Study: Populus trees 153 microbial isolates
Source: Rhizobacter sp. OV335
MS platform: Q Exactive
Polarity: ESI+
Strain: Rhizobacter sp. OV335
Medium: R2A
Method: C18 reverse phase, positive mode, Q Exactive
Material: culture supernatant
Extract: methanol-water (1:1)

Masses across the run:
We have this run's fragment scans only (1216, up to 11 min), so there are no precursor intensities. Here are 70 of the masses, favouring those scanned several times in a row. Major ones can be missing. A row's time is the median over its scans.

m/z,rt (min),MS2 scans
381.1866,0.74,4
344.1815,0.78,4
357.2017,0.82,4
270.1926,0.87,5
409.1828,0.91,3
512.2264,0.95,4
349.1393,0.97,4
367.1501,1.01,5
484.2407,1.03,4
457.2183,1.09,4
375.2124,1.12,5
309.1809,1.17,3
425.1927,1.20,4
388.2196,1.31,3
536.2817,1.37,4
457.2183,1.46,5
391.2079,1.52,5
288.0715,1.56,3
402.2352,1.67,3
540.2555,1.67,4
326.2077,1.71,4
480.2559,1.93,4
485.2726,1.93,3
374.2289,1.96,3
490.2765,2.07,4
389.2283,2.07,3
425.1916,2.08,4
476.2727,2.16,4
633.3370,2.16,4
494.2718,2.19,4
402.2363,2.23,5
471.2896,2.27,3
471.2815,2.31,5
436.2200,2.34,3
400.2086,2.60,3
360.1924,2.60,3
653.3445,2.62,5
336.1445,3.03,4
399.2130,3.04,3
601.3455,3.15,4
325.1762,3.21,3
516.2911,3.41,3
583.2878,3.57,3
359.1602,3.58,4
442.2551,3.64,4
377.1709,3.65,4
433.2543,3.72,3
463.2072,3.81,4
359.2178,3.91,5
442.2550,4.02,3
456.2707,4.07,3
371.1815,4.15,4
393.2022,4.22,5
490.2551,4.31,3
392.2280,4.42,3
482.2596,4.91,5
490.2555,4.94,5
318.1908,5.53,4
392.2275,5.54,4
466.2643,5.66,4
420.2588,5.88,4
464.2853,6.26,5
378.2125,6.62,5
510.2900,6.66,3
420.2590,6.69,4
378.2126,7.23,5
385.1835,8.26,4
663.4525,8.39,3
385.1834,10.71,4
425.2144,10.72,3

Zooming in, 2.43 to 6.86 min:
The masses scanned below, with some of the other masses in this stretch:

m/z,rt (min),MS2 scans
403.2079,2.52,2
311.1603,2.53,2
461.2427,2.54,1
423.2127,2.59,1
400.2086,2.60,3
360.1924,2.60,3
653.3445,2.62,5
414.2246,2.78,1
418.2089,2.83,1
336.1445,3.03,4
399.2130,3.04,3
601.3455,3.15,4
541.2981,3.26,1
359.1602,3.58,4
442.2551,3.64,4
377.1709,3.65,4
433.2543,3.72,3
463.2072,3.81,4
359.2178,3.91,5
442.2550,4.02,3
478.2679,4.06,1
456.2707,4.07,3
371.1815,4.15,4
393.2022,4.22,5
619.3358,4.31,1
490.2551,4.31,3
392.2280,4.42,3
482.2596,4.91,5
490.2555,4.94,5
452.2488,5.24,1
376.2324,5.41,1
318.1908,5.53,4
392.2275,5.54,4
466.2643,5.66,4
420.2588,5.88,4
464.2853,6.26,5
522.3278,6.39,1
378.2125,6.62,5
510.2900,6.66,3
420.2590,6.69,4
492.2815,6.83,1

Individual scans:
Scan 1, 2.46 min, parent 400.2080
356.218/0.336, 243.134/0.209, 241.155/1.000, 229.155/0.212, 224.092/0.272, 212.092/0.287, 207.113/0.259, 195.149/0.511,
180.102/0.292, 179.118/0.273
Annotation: Level 4: C18H29N3O7 | [M+H]+.
Fragment ions: 356.218 = C17H30N3O5+ (loss of CO2); 243.134 = C11H19N2O4+; 241.155 = C12H21N2O3+; 229.155 = C11H21N2O3+; 224.092 = C11H14NO4+; 212.092 = C10H14NO4+; 207.113 = C11H15N2O2+; 195.149 = C11H19N2O+; 180.102 = C10H14NO2+; 179.118 = C10H15N2O+

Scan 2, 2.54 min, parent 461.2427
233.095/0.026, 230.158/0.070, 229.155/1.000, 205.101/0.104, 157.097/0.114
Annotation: Ion formula C20H37N4O6S+; adduct and structure open. Class: Carboxylic acids and derivatives.
Fragment ions: 229.155 = C11H21N2O3+; 157.097 = C7H13N2O2+

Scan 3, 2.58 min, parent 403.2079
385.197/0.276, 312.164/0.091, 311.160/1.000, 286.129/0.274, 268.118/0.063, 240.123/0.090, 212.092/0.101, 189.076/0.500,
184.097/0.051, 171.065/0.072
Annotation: C18H31N2O8+; most likely C18H30N2O8 as [M+H]+. No structure assigned.
Fragment ions: 385.197 = C18H29N2O7+ (loss of H2O); 311.160 = C15H23N2O5+ (loss of C3H8O3); 286.129 = C13H20NO6+; 268.118 = C13H18NO5+; 240.123 = C12H18NO4+; 212.092 = C10H14NO4+; 189.076 = C8H13O5+; 184.097 = C9H14NO3+; 171.065 = C8H11O4+

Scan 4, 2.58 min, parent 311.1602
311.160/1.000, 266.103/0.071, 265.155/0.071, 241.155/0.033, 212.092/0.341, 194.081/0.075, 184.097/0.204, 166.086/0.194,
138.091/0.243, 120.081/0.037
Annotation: Ion formula C15H23N2O5+; adduct and structure open.
Fragment ions: 311.160 = C15H23N2O5+ (precursor); 266.103 = C13H16NO5+ (loss of C2H7N); 265.155 = C14H21N2O3+ (loss of CH2O2); 241.155 = C12H21N2O3+ (loss of C3H2O2); 212.092 = C10H14NO4+ (loss of C5H9NO); 194.081 = C10H12NO3+; 184.097 = C9H14NO3+; 166.086 = C9H12NO2+; 138.091 = C8H12NO+

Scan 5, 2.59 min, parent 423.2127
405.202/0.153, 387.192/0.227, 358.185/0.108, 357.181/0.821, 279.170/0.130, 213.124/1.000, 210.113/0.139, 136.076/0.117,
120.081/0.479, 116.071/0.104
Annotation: C21H31N2O7+; most likely C21H30N2O7 as [M+H]+. No structure assigned.
Fragment ions: 405.202 = C21H29N2O6+ (loss of H2O); 387.192 = C21H27N2O5+ (loss of 2 H2O); 357.181 = C20H25N2O4+; 279.170 = C15H23N2O3+; 213.124 = C10H17N2O3+; 210.113 = C11H16NO3+; 136.076 = C8H10NO+; 116.071 = C5H10NO2+

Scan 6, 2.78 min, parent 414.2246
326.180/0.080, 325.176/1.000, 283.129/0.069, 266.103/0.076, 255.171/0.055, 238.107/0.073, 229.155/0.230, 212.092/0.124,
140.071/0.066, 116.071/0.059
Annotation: C19H32N3O7+; most likely C19H31N3O7 as [M+H]+. No structure assigned.
Fragment ions: 325.176 = C16H25N2O5+ (loss of C3H7NO2); 283.129 = C13H19N2O5+; 266.103 = C13H16NO5+; 255.171 = C13H23N2O3+; 238.107 = C12H16NO4+; 229.155 = C11H21N2O3+; 212.092 = C10H14NO4+; 140.071 = C7H10NO2+; 116.071 = C5H10NO2+

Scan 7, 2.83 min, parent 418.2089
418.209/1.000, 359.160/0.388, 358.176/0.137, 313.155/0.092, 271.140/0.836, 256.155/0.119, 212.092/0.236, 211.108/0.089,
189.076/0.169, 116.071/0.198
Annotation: Best ion formula, uncertain: C20H28N5O5+.
Fragment ions: 418.209 = C20H28N5O5+ (precursor); 359.160 = C19H23N2O5+ (loss of CH5N3); 358.176 = C19H24N3O4+ (loss of CH4N2O); 313.155 = C18H21N2O3+; 271.140 = C11H19N4O4+; 256.155 = C13H22NO4+; 212.092 = C10H14NO4+; 211.108 = C10H15N2O3+; 189.076 = C8H13O5+; 116.071 = C5H10NO2+

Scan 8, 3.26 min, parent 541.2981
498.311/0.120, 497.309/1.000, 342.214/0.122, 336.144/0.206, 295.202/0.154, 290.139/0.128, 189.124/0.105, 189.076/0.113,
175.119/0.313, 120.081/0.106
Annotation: Precursor loses CO2 to 497.309.

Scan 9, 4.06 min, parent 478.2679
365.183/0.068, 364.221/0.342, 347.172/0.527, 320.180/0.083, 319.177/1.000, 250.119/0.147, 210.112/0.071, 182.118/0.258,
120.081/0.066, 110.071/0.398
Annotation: Fragments with one fitting formula: 110.071 C5H8N3+. Commonly read as 110.071 (histidine immonium), though other structures fit.

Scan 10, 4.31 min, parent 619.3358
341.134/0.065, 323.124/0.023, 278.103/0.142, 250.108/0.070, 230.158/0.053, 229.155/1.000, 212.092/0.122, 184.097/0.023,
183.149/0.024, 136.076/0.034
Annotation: Tentative formulas, best first: C34H48N2NaO7+ 0.13.

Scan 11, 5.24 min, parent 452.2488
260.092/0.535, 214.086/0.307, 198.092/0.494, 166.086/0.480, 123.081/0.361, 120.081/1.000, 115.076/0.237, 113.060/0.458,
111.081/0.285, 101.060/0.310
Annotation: Fragments with one fitting formula: 123.081 C8H11O+, 115.076 C6H11O2+, 113.060 C6H9O2+, 111.081 C7H11O+, 101.060 C5H9O2+.

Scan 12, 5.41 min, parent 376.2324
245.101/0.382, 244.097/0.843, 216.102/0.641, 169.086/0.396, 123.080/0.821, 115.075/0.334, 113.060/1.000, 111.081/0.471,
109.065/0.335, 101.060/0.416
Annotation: C18H34NO7+; most likely C18H30O7 as [M+NH4]+. No structure assigned. This scan alone may not settle the call.
Fragment ions: 169.086 = C9H13O3+; 123.080 = C8H11O+; 115.075 = C6H11O2+; 113.060 = C6H9O2+; 111.081 = C7H11O+; 109.065 = C7H9O+; 101.060 = C5H9O2+

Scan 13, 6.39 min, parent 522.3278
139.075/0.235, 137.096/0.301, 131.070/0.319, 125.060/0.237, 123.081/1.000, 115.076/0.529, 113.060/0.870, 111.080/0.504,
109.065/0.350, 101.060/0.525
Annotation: Best ion formula, uncertain: C25H48NO10+.
Fragment ions: 139.075 = C8H11O2+; 137.096 = C9H13O+; 131.070 = C6H11O3+; 125.060 = C7H9O2+; 123.081 = C8H11O+; 115.076 = C6H11O2+; 113.060 = C6H9O2+; 111.080 = C7H11O+; 109.065 = C7H9O+; 101.060 = C5H9O2+

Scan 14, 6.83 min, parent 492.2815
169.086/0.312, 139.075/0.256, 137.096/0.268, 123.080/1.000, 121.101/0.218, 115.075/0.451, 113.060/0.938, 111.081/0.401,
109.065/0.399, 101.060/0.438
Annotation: C23H42NO10+; most likely C23H38O10 as [M+NH4]+. No structure assigned.
Fragment ions: 169.086 = C9H13O3+; 139.075 = C8H11O2+; 137.096 = C9H13O+; 123.080 = C8H11O+; 121.101 = C9H13+; 115.075 = C6H11O2+; 113.060 = C6H9O2+; 111.081 = C7H11O+; 109.065 = C7H9O+; 101.060 = C5H9O2+

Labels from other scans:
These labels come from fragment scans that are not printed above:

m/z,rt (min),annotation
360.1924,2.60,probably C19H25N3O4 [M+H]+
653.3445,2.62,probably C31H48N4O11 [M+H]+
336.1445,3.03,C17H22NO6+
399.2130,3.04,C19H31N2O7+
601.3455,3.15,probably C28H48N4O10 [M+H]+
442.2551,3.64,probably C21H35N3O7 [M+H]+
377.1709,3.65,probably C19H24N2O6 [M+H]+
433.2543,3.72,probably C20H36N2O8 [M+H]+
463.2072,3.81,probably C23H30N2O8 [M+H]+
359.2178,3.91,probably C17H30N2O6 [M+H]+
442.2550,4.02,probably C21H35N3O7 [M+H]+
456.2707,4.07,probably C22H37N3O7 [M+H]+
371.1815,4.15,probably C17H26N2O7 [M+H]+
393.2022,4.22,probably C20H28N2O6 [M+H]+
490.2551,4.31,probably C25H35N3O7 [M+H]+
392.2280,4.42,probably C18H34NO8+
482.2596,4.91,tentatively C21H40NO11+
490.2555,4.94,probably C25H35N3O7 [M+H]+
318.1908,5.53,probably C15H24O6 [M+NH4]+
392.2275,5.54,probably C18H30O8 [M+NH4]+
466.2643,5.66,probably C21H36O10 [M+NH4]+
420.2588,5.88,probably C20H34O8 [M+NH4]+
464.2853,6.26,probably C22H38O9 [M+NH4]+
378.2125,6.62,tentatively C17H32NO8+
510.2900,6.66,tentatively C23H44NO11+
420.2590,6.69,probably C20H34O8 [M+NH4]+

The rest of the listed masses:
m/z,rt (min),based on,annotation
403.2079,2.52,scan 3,probably C18H30N2O8 [M+H]+
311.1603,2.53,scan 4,C15H23N2O5+
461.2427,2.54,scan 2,C20H37N4O6S+
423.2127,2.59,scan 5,probably C21H30N2O7 [M+H]+
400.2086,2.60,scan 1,probably C18H29N3O7 [M+H]+
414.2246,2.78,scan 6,probably C19H31N3O7 [M+H]+
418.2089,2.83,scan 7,tentatively C20H28N5O5+
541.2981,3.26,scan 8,unknown
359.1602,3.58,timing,probably [M+H-H2O]+ of the molecule that gives 377.1709 (C19H24N2O6)
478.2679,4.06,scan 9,unknown
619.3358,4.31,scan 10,unknown
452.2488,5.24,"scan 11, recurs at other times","unknown (perhaps background, or a peak's tail)"
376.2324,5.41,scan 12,probably C18H30O7 [M+NH4]+
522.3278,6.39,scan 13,tentatively C25H48NO10+
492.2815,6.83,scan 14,probably C23H38O10 [M+NH4]+

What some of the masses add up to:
- At 3.65 min, 2 masses probably come from one molecule, C19H24N2O6: 377.1709 [M+H]+ and 359.1602 [M+H-H2O]+.